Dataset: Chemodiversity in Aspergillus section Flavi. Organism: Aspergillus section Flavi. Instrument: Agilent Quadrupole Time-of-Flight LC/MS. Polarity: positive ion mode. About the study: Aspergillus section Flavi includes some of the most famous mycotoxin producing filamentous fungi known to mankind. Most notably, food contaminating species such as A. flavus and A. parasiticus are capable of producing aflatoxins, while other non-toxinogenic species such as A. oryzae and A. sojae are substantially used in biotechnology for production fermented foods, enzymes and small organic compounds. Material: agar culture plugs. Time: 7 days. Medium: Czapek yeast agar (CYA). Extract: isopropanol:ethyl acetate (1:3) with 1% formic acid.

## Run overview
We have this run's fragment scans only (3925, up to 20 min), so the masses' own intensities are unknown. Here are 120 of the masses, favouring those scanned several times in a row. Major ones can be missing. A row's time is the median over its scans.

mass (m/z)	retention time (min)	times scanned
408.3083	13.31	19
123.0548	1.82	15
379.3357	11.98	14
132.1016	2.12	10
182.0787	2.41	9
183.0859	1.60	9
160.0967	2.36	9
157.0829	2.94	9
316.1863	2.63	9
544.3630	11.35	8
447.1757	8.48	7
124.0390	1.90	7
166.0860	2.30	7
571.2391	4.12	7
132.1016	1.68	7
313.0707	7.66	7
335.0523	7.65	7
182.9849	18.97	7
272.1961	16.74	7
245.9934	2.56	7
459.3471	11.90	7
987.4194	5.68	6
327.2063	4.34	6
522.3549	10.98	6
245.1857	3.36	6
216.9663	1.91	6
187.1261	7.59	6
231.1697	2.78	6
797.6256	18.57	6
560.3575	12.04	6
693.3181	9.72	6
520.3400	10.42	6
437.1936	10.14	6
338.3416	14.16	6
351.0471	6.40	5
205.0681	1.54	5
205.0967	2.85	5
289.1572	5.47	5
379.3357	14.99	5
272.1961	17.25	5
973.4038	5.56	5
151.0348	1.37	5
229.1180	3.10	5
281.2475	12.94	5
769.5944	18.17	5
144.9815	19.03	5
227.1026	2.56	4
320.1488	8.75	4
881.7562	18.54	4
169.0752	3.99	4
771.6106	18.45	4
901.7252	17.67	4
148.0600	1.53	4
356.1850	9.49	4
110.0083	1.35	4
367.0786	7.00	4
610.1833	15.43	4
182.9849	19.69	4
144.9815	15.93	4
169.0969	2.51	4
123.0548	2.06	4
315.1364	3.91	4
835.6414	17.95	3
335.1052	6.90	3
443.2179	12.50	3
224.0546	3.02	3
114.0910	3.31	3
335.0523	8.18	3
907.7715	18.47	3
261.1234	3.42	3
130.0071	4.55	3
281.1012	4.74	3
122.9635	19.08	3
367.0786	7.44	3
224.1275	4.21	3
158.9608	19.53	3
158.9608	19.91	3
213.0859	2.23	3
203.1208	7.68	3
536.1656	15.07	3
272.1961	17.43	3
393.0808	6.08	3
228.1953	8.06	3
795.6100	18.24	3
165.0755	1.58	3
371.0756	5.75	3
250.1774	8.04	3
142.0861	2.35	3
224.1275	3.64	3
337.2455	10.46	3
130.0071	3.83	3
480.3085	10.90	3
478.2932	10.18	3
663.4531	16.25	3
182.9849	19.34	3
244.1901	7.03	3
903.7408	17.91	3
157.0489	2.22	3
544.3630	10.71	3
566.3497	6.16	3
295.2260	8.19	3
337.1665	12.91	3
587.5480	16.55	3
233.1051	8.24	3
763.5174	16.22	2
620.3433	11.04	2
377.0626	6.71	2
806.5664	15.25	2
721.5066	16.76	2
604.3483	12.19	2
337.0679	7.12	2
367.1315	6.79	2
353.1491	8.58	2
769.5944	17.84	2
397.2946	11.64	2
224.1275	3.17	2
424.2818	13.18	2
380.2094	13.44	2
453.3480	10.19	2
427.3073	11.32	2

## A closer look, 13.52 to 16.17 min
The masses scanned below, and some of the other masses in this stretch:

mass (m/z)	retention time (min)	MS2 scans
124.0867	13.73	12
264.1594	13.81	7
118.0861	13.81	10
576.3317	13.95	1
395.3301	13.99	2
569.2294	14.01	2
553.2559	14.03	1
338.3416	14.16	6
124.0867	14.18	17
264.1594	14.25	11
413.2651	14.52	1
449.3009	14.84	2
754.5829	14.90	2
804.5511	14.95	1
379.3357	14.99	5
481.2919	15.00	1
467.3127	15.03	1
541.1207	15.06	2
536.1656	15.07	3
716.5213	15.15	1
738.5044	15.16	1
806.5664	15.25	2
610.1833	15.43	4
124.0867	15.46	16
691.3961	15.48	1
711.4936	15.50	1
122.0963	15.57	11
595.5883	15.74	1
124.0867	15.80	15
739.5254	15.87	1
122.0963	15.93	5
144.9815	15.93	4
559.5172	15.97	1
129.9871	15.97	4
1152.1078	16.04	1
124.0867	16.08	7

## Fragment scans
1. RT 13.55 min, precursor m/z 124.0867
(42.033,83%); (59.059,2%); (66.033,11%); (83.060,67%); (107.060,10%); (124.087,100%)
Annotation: The ion is C6H10N3+. Confidence 1.00.
Annotated peaks:
- 124.087 C6H10N3+ precursor
- 107.060 C6H7N2+ (NH3 lost)
- 83.060 C4H7N2+ (C2H3N lost)
- 66.033 C4H4N+ (C2H6N2 lost)
- 42.033 C2H4N+ (C4H6N2 lost)

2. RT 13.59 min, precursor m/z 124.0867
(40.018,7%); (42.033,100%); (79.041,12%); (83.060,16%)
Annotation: [M+H]+ of C6H9N3, probably 3,3'-Iminobispropanenitrile, N#CCCNCCC#N. Confidence 0.72. Class: Organonitrogen compounds.
Annotated peaks:
- 83.060 C4H7N2+ (C2H3N lost)
- 79.041 C5H5N+•
- 42.033 C2H4N+ (C4H6N2 lost)
- 40.018 C2H2N+ (C4H8N2 lost)
Ranked candidates for C6H9N3 [M+H]+:
- 3,3'-Iminobispropanenitrile, N#CCCNCCC#N: 0.72
- 2,5-dimethylpyrimidin-4-amine, Cc1ncc(C)c(N)n1: 0.13
- other: 0.15

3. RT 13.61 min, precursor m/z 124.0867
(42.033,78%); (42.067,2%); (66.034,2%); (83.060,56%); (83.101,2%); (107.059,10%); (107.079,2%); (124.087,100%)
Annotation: The ion is C6H10N3+. Confidence 1.00.
Annotated peaks:
- 124.087 C6H10N3+ precursor
- 83.060 C4H7N2+ (C2H3N lost)
- 42.033 C2H4N+ (C4H6N2 lost)

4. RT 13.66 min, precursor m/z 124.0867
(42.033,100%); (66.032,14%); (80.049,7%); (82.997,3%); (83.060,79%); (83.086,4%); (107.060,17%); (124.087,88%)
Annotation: The ion is C6H10N3+. Confidence 1.00.
Annotated peaks:
- 124.087 C6H10N3+ precursor
- 107.060 C6H7N2+ (NH3 lost)
- 83.060 C4H7N2+ (C2H3N lost)
- 80.049 C5H6N+ (CH4N2 lost)
- 42.033 C2H4N+ (C4H6N2 lost)

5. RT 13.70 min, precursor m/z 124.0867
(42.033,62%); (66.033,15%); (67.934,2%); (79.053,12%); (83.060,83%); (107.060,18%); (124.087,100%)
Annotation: The ion is C6H10N3+. Confidence 1.00.
Annotated peaks:
- 124.087 C6H10N3+ precursor
- 107.060 C6H7N2+ (NH3 lost)
- 83.060 C4H7N2+ (C2H3N lost)
- 66.033 C4H4N+ (C2H6N2 lost)
- 42.033 C2H4N+ (C4H6N2 lost)

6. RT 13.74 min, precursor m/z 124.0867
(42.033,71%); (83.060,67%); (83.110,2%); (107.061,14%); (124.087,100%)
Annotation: The ion is C6H10N3+. Confidence 1.00.
Annotated peaks:
- 124.087 C6H10N3+ precursor
- 107.061 C6H7N2+ (NH3 lost)
- 83.060 C4H7N2+ (C2H3N lost)
- 42.033 C2H4N+ (C4H6N2 lost)

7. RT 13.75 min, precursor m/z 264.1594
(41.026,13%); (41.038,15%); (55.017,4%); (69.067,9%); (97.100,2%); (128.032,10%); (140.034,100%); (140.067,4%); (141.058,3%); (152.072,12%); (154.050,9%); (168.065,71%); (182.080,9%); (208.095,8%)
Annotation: Ion C15H22NO3+, likely [M+H]+ of C15H21NO3; structure open. Confidence 0.93.
Annotated peaks:
- 168.065 C8H10NO3+ (C7H12 lost)
- 154.050 C7H8NO3+
- 140.034 C6H6NO3+
- 55.017 C3H3O+
- 41.038 C3H5+
Ranked candidates for C15H21NO3 [M+H]+:
- Pyridoxatin, C=CC1CC(C)CC(C)C1c1c(O)ccn(O)c1=O: 0.28
- CC1CCC2C(C1)c1c(ccn(O)c1=O)OC2(C)C: 0.09
- C=C(C)C1CCC(C)CC1c1c(O)ccn(O)c1=O: 0.05
- other: 0.58

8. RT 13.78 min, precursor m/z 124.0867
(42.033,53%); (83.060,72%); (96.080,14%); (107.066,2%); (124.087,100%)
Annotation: The ion is C6H10N3+. Confidence 1.00. Class: Organonitrogen compounds.
Annotated peaks:
- 124.087 C6H10N3+ precursor
- 83.060 C4H7N2+ (C2H3N lost)
- 42.033 C2H4N+ (C4H6N2 lost)

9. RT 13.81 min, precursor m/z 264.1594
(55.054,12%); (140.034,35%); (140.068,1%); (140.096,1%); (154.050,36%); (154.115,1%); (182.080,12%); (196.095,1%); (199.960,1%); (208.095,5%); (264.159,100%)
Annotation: Ion C15H22NO3+, likely [M+H]+ of C15H21NO3; structure open. Confidence 0.94.
Annotated peaks:
- 264.159 C15H22NO3+ precursor
- 208.095 C11H14NO3+ (C4H8 lost)
- 182.080 C9H12NO3+ (C6H10 lost)
- 154.050 C7H8NO3+
- 140.034 C6H6NO3+
- 55.054 C4H7+
Ranked candidates for C15H21NO3 [M+H]+:
- Pyridoxatin, C=CC1CC(C)CC(C)C1c1c(O)ccn(O)c1=O: 0.38
- CC1CCC2C(C1)c1c(ccn(O)c1=O)OC2(C)C: 0.11
- C=C(C)C1CCC(C)CC1c1c(O)ccn(O)c1=O: 0.07
- CC1CC(C)C2c3c(ccn(O)c3=O)OC(C)C2C1 (in silico): 0.05
- other: 0.39

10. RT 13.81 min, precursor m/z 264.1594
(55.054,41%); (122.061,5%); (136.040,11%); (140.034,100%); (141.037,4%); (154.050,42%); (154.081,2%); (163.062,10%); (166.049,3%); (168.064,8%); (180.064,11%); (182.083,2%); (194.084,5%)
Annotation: Ion C15H22NO3+, likely [M+H]+ of C15H21NO3; structure open. Confidence 0.94.
Annotated peaks:
- 154.050 C7H8NO3+
- 140.034 C6H6NO3+
- 136.040 C7H6NO2+
- 122.061 C7H8NO+
- 55.054 C4H7+
Ranked candidates for C15H21NO3 [M+H]+:
- Pyridoxatin, C=CC1CC(C)CC(C)C1c1c(O)ccn(O)c1=O: 0.38
- CC1CCC2C(C1)c1c(ccn(O)c1=O)OC2(C)C: 0.11
- C=C(C)C1CCC(C)CC1c1c(O)ccn(O)c1=O: 0.07
- CC1CC(C)C2c3c(ccn(O)c3=O)OC(C)C2C1 (in silico): 0.05
- other: 0.39

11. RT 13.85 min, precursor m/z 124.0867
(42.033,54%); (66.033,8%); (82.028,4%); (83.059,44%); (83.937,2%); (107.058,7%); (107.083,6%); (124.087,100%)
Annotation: The ion is C6H10N3+. Confidence 1.00.
Annotated peaks:
- 124.087 C6H10N3+ precursor
- 83.059 C4H7N2+ (C2H3N lost)
- 66.033 C4H4N+ (C2H6N2 lost)
- 42.033 C2H4N+ (C4H6N2 lost)

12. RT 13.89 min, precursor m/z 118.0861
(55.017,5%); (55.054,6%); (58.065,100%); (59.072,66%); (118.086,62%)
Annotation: The ion is C5H12NO2+. Confidence 1.00. Class: Carboxylic acids and derivatives.
Annotated peaks:
- 118.086 C5H12NO2+ precursor
- 58.065 C3H8N+ (C2H4O2 lost)
- 55.054 C4H7+ (CH5NO2 lost)
- 55.017 C3H3O+

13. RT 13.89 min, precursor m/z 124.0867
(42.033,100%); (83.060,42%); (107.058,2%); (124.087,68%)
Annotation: The ion is C6H10N3+. Confidence 1.00.
Annotated peaks:
- 124.087 C6H10N3+ precursor
- 83.060 C4H7N2+ (C2H3N lost)
- 42.033 C2H4N+ (C4H6N2 lost)

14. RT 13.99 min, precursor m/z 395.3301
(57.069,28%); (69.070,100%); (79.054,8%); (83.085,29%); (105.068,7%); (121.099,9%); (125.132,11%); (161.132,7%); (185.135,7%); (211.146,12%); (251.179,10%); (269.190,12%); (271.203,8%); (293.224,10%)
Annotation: The ion is C28H43O+. Confidence 1.00. Class: Steroids and steroid derivatives.
Annotated peaks:
- 269.190 C19H25O+
- 251.179 C19H23+
- 161.132 C12H17+
- 125.132 C9H17+
- 83.085 C6H11+
- 79.054 C6H7+
- 69.070 C5H9+
- 57.069 C4H9+

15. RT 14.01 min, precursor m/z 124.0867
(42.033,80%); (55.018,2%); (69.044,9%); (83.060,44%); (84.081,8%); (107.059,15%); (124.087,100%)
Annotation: The ion is C6H10N3+. Confidence 1.00.
Annotated peaks:
- 124.087 C6H10N3+ precursor
- 107.059 C6H7N2+ (NH3 lost)
- 84.081 C5H10N+ (CN2 lost)
- 83.060 C4H7N2+ (C2H3N lost)
- 69.044 C3H5N2+ (C3H5N lost)
- 42.033 C2H4N+ (C4H6N2 lost)

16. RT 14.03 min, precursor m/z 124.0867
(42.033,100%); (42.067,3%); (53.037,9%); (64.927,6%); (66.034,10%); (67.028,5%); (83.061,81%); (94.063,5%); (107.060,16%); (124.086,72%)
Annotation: The ion is C6H10N3+. Confidence 1.00.
Annotated peaks:
- 124.086 C6H10N3+ precursor
- 107.060 C6H7N2+ (NH3 lost)
- 83.061 C4H7N2+ (C2H3N lost)
- 67.028 C3H3N2+ (C3H7N lost)
- 66.034 C4H4N+ (C2H6N2 lost)
- 42.033 C2H4N+ (C4H6N2 lost)

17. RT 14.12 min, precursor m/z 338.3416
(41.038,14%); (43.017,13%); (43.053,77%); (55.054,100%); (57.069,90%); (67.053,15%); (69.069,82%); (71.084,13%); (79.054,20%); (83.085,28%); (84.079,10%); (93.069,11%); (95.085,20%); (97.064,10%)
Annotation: The ion is C22H44NO+. Confidence 1.00. Class: Fatty Acyls.
Annotated peaks:
- 97.064 C6H9O+
- 95.085 C7H11+
- 93.069 C7H9+
- 83.085 C6H11+
- 79.054 C6H7+
- 69.069 C5H9+
- 67.053 C5H7+
- 57.069 C4H9+
- 55.054 C4H7+
- 43.053 C3H7+
- 43.017 C2H3O+
- 41.038 C3H5+

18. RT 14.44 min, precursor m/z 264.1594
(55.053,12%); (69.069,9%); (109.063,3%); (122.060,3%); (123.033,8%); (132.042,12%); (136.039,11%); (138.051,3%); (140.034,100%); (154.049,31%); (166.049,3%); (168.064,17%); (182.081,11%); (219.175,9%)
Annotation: Ion C15H22NO3+, likely [M+H]+ of C15H21NO3; structure open. A better scan would help confirm this. Confidence 0.76.
Annotated peaks:
- 182.081 C9H12NO3+ (C6H10 lost)
- 140.034 C6H6NO3+
- 136.039 C7H6NO2+
- 69.069 C5H9+
Ranked candidates for C15H21NO3 [M+H]+:
- Pyridoxatin, C=CC1CC(C)CC(C)C1c1c(O)ccn(O)c1=O: 0.18
- N#CCC(O)c1ccc(OCCC2CCCCC2)o1: 0.03
- other: 0.79

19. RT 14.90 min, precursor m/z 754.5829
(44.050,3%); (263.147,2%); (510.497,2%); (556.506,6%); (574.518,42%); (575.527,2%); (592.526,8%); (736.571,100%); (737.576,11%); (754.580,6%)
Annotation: [M+H]+ of HexCer 37:3;O3, C43H79NO9. Confidence 0.93.
Annotated peaks:
- 754.580 C43H80NO9+ precursor
- 736.571 C43H78NO8+ (H2O lost)
- 592.526 C37H70NO4+
- 574.518 C37H68NO3+
- 556.506 C37H66NO2+

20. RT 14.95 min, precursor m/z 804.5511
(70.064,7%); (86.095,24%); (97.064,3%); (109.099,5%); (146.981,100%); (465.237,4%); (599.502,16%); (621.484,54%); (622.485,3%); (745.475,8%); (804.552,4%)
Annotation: Ion C44H80NNaO8P+, likely [M+Na]+ of C44H80NO8P; structure open. Confidence 0.94.
Annotated peaks:
- 804.552 C44H80NNaO8P+ precursor
- 745.475 C41H71NaO8P+ (C3H9N lost)
- 599.502 C39H67O4+
- 146.981 C2H5NaO4P+
- 86.095 C5H12N+
- 70.064 C4H8N+

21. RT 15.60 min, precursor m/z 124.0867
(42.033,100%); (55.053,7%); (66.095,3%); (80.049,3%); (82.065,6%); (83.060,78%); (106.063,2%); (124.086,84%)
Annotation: The ion is C6H10N3+. A better scan would help confirm this. Confidence 0.98.
Annotated peaks:
- 124.086 C6H10N3+ precursor
- 83.060 C4H7N2+ (C2H3N lost)
- 82.065 C5H8N+ (CH2N2 lost)
- 55.053 C4H7+ (C2H3N3 lost)
- 42.033 C2H4N+ (C4H6N2 lost)

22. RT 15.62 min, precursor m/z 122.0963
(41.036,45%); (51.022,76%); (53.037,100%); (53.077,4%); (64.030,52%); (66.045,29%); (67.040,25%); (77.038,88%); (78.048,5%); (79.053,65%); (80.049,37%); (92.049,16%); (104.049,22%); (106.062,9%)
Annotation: The ion is C8H12N+. A better scan would help confirm this.

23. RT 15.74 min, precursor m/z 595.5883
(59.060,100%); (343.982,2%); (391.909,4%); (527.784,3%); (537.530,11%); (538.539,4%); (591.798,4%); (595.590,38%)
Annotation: Reads as inorganic or metal-containing ion. Confidence 0.65.

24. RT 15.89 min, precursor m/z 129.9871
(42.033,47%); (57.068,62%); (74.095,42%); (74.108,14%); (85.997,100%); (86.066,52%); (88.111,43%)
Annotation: Neutral losses: CO2 to 85.997.

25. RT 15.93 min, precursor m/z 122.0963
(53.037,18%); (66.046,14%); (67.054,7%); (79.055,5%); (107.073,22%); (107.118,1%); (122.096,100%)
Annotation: The ion is C8H12N+. Confidence 1.00.
Annotated peaks:
- 122.096 C8H12N+ precursor
- 107.073 C7H9N+•
- 67.054 C5H7+ (C3H5N lost)

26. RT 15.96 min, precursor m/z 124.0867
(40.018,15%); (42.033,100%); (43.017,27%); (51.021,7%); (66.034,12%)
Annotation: Ion C6H10N3+, likely [M+H]+ of C6H9N3; structure open. Confidence 0.96.
Annotated peaks:
- 66.034 C4H4N+ (C2H6N2 lost)
- 42.033 C2H4N+ (C4H6N2 lost)
- 40.018 C2H2N+ (C4H8N2 lost)
Ranked candidates for C6H9N3 [M+H]+:
- 3,3'-Iminobispropanenitrile, N#CCCNCCC#N: 0.16
- 2,4,6-trimethyl-1,3,5-triazine, Cc1nc(C)nc(C)n1: 0.16
- Cyanomethine, Cc1cc(N)nc(C)n1: 0.07
- other: 0.61

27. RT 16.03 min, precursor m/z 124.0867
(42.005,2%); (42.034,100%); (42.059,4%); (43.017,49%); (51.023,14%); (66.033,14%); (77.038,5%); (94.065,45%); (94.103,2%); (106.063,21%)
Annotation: Ion C6H10N3+, likely [M+H]+ of C6H9N3; structure open. Confidence 0.92.
Annotated peaks:
- 66.033 C4H4N+ (C2H6N2 lost)
- 51.023 C4H3+ (C2H7N3 lost)
- 42.034 C2H4N+ (C4H6N2 lost)
Ranked candidates for C6H9N3 [M+H]+:
- 3,3'-Iminobispropanenitrile, N#CCCNCCC#N: 0.15
- 2,4,6-trimethyl-1,3,5-triazine, Cc1nc(C)nc(C)n1: 0.15
- Cyanomethine, Cc1cc(N)nc(C)n1: 0.07
- other: 0.63

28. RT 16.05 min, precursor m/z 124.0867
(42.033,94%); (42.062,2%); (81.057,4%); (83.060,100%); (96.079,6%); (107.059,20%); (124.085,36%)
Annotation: The ion is C6H10N3+. Confidence 1.00.
Annotated peaks:
- 83.060 C4H7N2+ (C2H3N lost)
- 42.033 C2H4N+ (C4H6N2 lost)

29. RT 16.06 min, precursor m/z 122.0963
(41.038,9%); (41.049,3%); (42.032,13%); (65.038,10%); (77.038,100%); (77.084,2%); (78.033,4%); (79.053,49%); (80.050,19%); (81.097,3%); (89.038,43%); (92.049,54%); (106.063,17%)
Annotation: Ion C8H12N+, likely [M+H]+ of C8H11N; structure open. Confidence 0.95. Class: Pyridines and derivatives.
Annotated peaks:
- 92.049 C6H6N+ (C2H6 lost)
- 80.050 C5H6N+ (C3H6 lost)
- 79.053 C6H7+ (C2H5N lost)
- 78.033 C5H4N+ (C3H8 lost)
- 77.038 C6H5+ (C2H7N lost)
- 65.038 C5H5+ (C3H7N lost)
- 41.038 C3H5+ (C5H7N lost)
Ranked candidates for C8H11N [M+H]+:
- 2,4,6-Trimethylpyridine, Cc1cc(C)nc(C)c1: 0.09
- 2,3,5-Trimethylpyridine, Cc1cnc(C)c(C)c1: 0.07
- 2,4,5-trimethylpyridine, Cc1cc(C)c(C)cn1: 0.06
- 2,3,6-trimethylpyridine, Cc1ccc(C)c(C)n1: 0.05
- other: 0.73

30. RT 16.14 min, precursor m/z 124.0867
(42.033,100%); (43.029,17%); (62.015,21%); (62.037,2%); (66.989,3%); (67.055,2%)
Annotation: Ion C6H10N3+, likely [M+H]+ of C6H9N3; structure open. Confidence 0.95.
Annotated peaks:
- 42.033 C2H4N+ (C4H6N2 lost)

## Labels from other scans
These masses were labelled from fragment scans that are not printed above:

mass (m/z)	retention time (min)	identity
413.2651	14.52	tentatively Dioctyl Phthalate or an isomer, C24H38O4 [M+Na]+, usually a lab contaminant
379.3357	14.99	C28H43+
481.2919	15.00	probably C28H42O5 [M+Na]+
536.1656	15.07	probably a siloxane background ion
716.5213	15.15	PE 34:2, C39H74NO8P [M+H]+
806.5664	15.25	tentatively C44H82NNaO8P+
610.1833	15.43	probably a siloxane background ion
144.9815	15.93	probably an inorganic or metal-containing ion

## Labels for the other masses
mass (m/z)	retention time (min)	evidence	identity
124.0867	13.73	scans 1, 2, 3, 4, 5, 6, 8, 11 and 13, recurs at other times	likely 3,3'-Iminobispropanenitrile, C6H9N3 [M+H]+ (perhaps background, or a peak's tail)
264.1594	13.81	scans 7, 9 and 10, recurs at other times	probably C15H21NO3 [M+H]+ (perhaps background, or a peak's tail)
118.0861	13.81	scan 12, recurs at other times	C5H12NO2+ (perhaps background, or a peak's tail)
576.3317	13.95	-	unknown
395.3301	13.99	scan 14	C28H43O+
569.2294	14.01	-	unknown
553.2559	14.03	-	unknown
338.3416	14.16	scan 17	C22H44NO+
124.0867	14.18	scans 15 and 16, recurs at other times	C6H10N3+ (perhaps background, or a peak's tail)
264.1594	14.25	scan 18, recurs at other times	probably C15H21NO3 [M+H]+ (perhaps background, or a peak's tail)
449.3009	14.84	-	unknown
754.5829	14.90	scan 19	HexCer 37:3;O3, C43H79NO9 [M+H]+
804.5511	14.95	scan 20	probably C44H80NO8P [M+Na]+
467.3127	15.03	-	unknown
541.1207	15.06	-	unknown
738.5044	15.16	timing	probably [M+Na]+ of the molecule that gives 716.5213 (PE 34:2)
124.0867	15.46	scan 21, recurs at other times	probably C6H10N3+ (perhaps background, or a peak's tail)
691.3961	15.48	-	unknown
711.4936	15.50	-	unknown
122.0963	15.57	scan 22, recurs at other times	probably C8H12N+ (perhaps background, or a peak's tail)
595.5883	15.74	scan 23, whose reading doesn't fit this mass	unknown
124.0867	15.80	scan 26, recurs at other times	probably C6H9N3 [M+H]+ (perhaps background, or a peak's tail)
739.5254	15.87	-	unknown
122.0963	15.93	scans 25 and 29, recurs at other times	probably C8H11N [M+H]+ (perhaps background, or a peak's tail)
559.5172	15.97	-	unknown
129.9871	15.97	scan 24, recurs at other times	unknown (perhaps background, or a peak's tail)
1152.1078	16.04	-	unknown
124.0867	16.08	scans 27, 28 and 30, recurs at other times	probably C6H9N3 [M+H]+ (perhaps background, or a peak's tail)

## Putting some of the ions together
- At 15.15 min, 2 masses probably come from one molecule, PE 34:2 (C39H74NO8P): 716.5213 [M+H]+ and 738.5044 [M+Na]+.